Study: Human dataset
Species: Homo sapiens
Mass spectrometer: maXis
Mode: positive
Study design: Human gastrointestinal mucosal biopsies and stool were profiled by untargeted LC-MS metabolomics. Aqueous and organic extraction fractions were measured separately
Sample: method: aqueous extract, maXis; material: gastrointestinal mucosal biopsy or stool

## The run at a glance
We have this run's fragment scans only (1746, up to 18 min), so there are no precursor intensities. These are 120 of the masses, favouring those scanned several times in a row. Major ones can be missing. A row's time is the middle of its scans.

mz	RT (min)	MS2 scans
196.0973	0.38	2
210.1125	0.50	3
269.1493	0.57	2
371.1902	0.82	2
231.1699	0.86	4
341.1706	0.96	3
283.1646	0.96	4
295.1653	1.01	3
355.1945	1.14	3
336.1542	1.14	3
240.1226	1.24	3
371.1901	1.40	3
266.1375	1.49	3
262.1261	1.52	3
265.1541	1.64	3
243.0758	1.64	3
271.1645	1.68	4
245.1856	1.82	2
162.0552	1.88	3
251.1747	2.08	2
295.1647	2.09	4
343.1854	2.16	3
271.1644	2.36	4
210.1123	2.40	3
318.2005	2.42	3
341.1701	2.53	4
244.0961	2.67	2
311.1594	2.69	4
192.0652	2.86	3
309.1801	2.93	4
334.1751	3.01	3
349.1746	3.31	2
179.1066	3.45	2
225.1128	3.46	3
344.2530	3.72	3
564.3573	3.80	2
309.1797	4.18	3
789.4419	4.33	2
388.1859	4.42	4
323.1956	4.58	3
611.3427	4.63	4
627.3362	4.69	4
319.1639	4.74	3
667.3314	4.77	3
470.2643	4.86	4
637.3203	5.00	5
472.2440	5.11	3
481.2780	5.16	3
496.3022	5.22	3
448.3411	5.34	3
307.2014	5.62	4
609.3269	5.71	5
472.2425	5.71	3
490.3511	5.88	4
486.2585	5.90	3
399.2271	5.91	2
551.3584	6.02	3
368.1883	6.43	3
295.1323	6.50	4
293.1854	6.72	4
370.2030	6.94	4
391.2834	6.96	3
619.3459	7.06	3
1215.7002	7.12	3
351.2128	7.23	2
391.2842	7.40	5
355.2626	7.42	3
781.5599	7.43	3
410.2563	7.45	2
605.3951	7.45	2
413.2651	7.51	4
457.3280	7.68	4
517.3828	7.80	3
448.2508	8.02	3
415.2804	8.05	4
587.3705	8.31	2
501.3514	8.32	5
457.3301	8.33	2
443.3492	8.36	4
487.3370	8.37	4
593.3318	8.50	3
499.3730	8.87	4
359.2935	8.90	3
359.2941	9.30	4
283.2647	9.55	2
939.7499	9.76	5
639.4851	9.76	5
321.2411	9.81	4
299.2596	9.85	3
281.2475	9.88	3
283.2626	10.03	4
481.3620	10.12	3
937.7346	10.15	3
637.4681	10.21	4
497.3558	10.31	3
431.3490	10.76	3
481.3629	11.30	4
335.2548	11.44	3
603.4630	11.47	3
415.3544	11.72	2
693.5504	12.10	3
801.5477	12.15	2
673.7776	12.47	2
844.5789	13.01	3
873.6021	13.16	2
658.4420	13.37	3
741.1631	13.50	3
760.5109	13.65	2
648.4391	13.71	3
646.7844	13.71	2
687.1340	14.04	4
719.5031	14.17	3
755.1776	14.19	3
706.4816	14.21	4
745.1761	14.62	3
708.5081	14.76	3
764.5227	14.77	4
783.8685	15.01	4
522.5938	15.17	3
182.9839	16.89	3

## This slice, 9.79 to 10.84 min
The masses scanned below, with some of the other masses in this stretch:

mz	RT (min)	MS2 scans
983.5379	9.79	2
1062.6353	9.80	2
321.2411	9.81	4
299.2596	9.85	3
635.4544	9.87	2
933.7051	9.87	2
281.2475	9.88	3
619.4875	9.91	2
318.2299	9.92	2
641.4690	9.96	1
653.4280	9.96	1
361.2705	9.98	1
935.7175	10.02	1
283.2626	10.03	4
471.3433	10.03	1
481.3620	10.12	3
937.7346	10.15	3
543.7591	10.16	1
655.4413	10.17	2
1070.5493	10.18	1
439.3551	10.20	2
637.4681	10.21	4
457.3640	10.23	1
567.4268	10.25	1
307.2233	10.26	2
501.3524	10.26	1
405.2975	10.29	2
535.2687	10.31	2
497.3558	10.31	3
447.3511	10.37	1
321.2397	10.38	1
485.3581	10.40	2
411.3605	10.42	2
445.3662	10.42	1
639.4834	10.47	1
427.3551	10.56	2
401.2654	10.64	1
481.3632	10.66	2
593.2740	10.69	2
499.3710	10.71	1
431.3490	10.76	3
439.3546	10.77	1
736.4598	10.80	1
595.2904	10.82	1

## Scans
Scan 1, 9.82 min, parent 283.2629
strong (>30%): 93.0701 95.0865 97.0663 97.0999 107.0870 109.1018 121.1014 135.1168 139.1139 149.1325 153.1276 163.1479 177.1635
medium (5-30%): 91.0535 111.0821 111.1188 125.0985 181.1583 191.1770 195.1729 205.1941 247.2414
The ion is C18H35O2+. A better scan would help confirm this.

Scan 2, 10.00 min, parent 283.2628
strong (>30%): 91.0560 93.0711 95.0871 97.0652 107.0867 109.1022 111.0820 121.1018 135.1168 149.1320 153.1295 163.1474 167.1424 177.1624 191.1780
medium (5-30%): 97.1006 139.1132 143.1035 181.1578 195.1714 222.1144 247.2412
The ion is C18H35O2+. A better scan would help confirm this.

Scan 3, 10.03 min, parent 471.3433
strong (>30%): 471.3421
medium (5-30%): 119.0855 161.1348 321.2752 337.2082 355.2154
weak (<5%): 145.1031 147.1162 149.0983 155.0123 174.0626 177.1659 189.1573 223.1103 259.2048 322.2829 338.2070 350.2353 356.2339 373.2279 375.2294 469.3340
Tentative composition C28H48NaO4+.

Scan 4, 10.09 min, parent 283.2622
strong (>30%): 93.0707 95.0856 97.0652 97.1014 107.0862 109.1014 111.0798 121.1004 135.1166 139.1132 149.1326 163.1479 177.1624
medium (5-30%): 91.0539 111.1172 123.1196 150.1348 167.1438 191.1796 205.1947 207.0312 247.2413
Likely formula C18H34O2 ([M+H]+, ion C18H35O2+). Confidence 0.84.
Peaks:
  247.2413 = C18H31+ (2 H2O lost)
  205.1947 = C15H25+
  167.1438 = C11H19O+
  149.1326 = C11H17+
  135.1166 = C10H15+
  121.1004 = C9H13+
  111.1172 = C8H15+
  111.0798 = C7H11O+
  109.1014 = C8H13+
  107.0862 = C8H11+
  97.1014 = C7H13+
  97.0652 = C6H9O+
  95.0856 = C7H11+
  93.0707 = C7H9+
  91.0539 = C7H7+

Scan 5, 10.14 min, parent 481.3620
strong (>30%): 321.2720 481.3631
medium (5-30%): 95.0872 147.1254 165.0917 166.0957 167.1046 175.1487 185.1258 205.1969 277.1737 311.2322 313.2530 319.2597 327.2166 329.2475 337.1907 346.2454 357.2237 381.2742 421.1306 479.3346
No formula scored well. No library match.

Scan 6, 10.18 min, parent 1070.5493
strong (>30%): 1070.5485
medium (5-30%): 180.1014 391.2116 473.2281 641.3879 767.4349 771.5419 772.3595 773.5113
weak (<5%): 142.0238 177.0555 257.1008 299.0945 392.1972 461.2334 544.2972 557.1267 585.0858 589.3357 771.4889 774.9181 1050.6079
Likely formula C57H77N9O8S ([M+Na]+, ion C57H77N9NaO8S+). Another ion of the same compound would help confirm this. Confidence 0.74.
Peaks:
  1070.5485 = precursor
  142.0238 = C4H4N3O3+

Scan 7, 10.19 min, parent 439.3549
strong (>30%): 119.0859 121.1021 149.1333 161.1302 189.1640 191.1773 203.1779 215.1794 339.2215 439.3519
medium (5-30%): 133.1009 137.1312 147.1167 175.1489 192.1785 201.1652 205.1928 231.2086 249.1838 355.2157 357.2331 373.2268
The ion is C30H47O2+.

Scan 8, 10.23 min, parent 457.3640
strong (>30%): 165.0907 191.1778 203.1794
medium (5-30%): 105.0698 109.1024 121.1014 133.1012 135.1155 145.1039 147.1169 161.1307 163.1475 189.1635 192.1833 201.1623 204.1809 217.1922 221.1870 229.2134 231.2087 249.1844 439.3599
Tentatively Oleanolic acid, CC1(C)CCC2(C(=O)O)CCC3(C)C(=CCC4C5(C)CCC(O)C(C)(C)C5CCC43C)C2C1 or a related isomer (C30H48O3, [M+H]+). Confidence 0.66. Class: Prenol lipids.
Possible structures for C30H48O3 [M+H]+ (probability):
  Oleanolic acid, CC1(C)CCC2(C(=O)O)CCC3(C)C(=CCC4C5(C)CCC(O)C(C)(C)C5CCC43C)C2C1 0.20
  Ursolic acid, CC1CCC2(C(=O)O)CCC3(C)C(=CCC4C5(C)CCC(O)C(C)(C)C5CCC43C)C2C1C 0.12
  Katonic acid, CC1(C(=O)O)CCC2(C)CCC3(C)C(=CCC4C5(C)CCC(O)C(C)(C)C5CCC43C)C2C1 0.07
  Ursolic acid (Malol), CC1CC(C(=O)O)C2CCC3(C)C(=CCC4C5(C)CCC(O)C(C)(C)C5CCC43C)C2C1C 0.05
  Oleanolic Acid (Caryophyllin), CC1(C)CC(C(=O)O)C2CCC3(C)C(=CCC4C5(C)CCC(O)C(C)(C)C5CCC43C)C2C1 0.05
  none of these 0.51
Peaks:
  249.1844 = C16H25O2+
  203.1794 = C15H23+
  189.1635 = C14H21+
  165.0907 = C10H13O2+
  163.1475 = C12H19+
  147.1169 = C11H15+
  133.1012 = C10H13+
  121.1014 = C9H13+
  105.0698 = C8H9+

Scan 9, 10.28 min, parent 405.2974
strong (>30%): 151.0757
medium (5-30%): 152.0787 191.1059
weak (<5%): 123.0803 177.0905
[M+H]+ of C25H40O4; probably 11'-Carboxy-gamma-chromanol, Cc1c(O)cc2c(c1C)OC(C)(CCCC(C)CCCC(C)CCC(=O)O)CC2 or a near isomer. Confidence 0.71. Class: Prenol lipids.
Peaks:
  191.1059 = C12H15O2+
  151.0757 = C9H11O2+

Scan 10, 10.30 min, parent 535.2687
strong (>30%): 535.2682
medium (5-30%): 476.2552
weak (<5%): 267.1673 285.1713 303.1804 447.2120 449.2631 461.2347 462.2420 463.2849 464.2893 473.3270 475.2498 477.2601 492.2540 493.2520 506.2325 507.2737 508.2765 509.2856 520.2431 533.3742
Losses from the precursor: CO to 507.2737, C2H4O2 to 475.2498. No formula scored well. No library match.

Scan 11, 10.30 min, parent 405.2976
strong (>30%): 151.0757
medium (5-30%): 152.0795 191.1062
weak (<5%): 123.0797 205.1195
Formula candidates: C25H41O4+, score 0.91. If C25H41O4+: fragment formulas: 191.1062 C12H15O2+, 151.0757 C9H11O2+, 123.0797 C8H11O+. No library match.

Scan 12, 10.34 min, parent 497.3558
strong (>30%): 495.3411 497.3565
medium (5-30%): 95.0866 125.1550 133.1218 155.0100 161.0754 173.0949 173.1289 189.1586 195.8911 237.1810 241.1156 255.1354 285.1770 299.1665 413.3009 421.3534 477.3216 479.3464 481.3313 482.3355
Losses from the precursor: H2O to 479.3464. Fragments with one fitting formula: 133.1218 C7H17O2+. No formula scored well. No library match.

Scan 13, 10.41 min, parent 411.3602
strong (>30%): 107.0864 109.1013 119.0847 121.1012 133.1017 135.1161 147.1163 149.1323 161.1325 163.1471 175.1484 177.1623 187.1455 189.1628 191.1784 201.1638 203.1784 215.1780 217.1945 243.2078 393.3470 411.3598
Likely formula C29H46O ([M+H]+, ion C29H47O+). Confidence 0.82.
Possible structures for C29H46O [M+H]+ (probability):
  CC1(C)CCC2CCC3(C)C(=CCC4C5(C)CCC(=O)C(C)(C)C5CCC43C)C2C1 0.26
  CC1CCC2(C)CCC3(C)C(=CCC4C5(C)CCC(=O)C(C)C5CCC43C)C2C1C 0.03
  none of these 0.71
Peaks:
  411.3598 = precursor
  217.1945 = C16H25+
  203.1784 = C15H23+
  201.1638 = C15H21+
  191.1784 = C14H23+
  189.1628 = C14H21+
  175.1484 = C13H19+
  163.1471 = C12H19+
  161.1325 = C12H17+
  149.1323 = C11H17+
  147.1163 = C11H15+
  135.1161 = C10H15+
  133.1017 = C10H13+
  121.1012 = C9H13+
  119.0847 = C9H11+
  109.1013 = C8H13+

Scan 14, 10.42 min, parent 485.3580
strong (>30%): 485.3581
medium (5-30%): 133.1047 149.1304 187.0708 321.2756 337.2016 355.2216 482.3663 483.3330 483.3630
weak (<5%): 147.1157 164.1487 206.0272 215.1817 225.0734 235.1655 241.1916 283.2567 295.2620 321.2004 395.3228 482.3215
No formula scored well. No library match.

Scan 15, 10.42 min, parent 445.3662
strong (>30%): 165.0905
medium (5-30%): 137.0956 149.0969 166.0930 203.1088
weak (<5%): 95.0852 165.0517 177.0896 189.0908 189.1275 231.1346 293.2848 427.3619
Likely formula C29H48O3 ([M+H]+, ion C29H49O3+). Confidence 0.85. Class: Prenol lipids. A better scan would help confirm this.
Possible structures for C29H48O3 [M+H]+ (probability):
  Cc1c(C)c2c(c(C)c1O)CCC(C)(CCCC(C)CCCC(C)CCCC(C)C=O)O2 (in silico) 0.08
  Cc1c(C)c2c(c(C)c1O)CCC(C)(CCCC(C)CCCC(C)CCCC1(C)CO1)O2 (in silico) 0.04
  Cc1c(C)c2c(c(C)c1O)CC(=O)C(C)(CCCC(C)CCCC(C)CCCC(C)C)O2 0.03
  none of these 0.85
Peaks:
  293.2848 = C20H37O+
  189.1275 = C13H17O+
  189.0908 = C12H13O2+
  165.0905 = C10H13O2+
  149.0969 = C10H13O+
  137.0956 = C9H13O+

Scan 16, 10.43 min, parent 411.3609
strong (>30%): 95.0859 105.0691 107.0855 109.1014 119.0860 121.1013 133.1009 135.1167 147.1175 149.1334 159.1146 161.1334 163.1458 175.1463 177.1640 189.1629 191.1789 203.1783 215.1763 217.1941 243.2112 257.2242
The ion is C29H47O+. Confidence 1.00.
Possible structures for C29H46O [M+H]+ (probability):
  CC1(C)CCC2=C(C1)C1CCC3C4(C)CCC(=O)C(C)(C)C4CCC3(C)C1(C)CC2 0.14
  none of these 0.86
Peaks:
  243.2112 = C18H27+
  217.1941 = C16H25+
  203.1783 = C15H23+
  191.1789 = C14H23+
  189.1629 = C14H21+
  177.1640 = C13H21+
  147.1175 = C11H15+
  135.1167 = C10H15+
  133.1009 = C10H13+
  121.1013 = C9H13+
  119.0860 = C9H11+
  109.1014 = C8H13+
  107.0855 = C8H11+
  105.0691 = C8H9+
  95.0859 = C7H11+

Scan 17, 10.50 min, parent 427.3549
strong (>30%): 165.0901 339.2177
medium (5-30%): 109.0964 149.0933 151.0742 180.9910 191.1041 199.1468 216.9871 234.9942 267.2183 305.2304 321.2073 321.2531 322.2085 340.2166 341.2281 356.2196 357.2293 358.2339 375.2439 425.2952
Tentative composition C29H47O2+. A better scan would help confirm this. Some main peaks are unassigned, so the spectrum may be mixed.

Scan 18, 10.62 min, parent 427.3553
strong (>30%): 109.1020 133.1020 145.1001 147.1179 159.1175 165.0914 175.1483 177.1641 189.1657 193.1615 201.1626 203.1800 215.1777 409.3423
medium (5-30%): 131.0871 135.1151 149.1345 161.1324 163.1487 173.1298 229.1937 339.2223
The ion is C29H47O2+. A better scan would help confirm this.

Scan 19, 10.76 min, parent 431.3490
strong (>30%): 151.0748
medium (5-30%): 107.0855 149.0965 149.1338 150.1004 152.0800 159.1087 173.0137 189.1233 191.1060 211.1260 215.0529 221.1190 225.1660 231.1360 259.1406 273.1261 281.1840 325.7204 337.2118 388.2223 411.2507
The ion is C28H47O3+. A better scan would help confirm this.

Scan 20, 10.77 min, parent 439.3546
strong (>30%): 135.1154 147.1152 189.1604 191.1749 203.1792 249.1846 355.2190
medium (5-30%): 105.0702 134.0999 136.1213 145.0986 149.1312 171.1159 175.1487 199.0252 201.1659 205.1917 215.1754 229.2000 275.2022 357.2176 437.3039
Tentative composition C30H47O2+. Some main peaks are unassigned, so the spectrum may be mixed.

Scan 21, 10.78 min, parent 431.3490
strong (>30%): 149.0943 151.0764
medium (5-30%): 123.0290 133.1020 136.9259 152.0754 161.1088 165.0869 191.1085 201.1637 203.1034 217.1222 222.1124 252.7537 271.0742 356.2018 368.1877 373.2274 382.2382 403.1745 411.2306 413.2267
The ion is C28H47O3+. A better scan would help confirm this.

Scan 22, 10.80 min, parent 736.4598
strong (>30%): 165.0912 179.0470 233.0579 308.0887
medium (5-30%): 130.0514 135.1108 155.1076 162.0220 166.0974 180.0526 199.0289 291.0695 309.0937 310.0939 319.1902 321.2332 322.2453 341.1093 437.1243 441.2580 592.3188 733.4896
Fragments with one fitting formula: 165.0912 C10H13O2+. No formula scored well. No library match.

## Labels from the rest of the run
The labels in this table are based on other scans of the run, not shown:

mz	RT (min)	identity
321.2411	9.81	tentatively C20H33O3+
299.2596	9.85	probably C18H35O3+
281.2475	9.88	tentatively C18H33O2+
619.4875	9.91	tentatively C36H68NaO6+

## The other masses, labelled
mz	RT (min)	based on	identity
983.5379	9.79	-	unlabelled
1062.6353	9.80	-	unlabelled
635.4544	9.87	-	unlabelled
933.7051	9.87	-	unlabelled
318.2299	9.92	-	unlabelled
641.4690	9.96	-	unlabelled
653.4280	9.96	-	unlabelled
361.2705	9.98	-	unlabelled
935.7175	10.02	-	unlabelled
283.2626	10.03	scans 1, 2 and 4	probably C18H34O2 [M+H]+
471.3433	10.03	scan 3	tentatively C28H48NaO4+
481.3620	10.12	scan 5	unlabelled
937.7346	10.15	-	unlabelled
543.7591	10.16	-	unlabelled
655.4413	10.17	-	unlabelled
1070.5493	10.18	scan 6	probably C57H77N9O8S [M+Na]+
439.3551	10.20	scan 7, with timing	probably [M+H-H2O]+ of the molecule that gives 457.3640 (tentatively Oleanolic acid or an isomer)
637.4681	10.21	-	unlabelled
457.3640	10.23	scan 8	tentatively Oleanolic acid or an isomer, C30H48O3 [M+H]+
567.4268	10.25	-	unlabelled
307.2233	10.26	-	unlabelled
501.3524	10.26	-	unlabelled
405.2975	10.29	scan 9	likely 11'-Carboxy-gamma-chromanol or an isomer, C25H40O4 [M+H]+
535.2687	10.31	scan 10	unlabelled
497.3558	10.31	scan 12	unlabelled
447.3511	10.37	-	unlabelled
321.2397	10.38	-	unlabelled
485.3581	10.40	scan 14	unlabelled
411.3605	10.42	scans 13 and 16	probably C29H46O [M+H]+
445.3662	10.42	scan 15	probably C29H48O3 [M+H]+
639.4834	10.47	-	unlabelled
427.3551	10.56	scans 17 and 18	tentatively C29H47O2+ (the spectrum may be mixed)
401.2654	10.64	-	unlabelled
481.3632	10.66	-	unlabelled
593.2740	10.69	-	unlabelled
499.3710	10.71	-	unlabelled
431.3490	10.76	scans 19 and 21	probably C28H47O3+
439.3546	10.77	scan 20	tentatively C30H47O2+ (the spectrum may be mixed)
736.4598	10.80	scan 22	unlabelled
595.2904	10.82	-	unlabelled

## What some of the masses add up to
- At 10.23 min, 2 masses probably come from one molecule, tentatively Oleanolic acid or an isomer (C30H48O3): 457.3640 [M+H]+ and 439.3551 [M+H-H2O]+.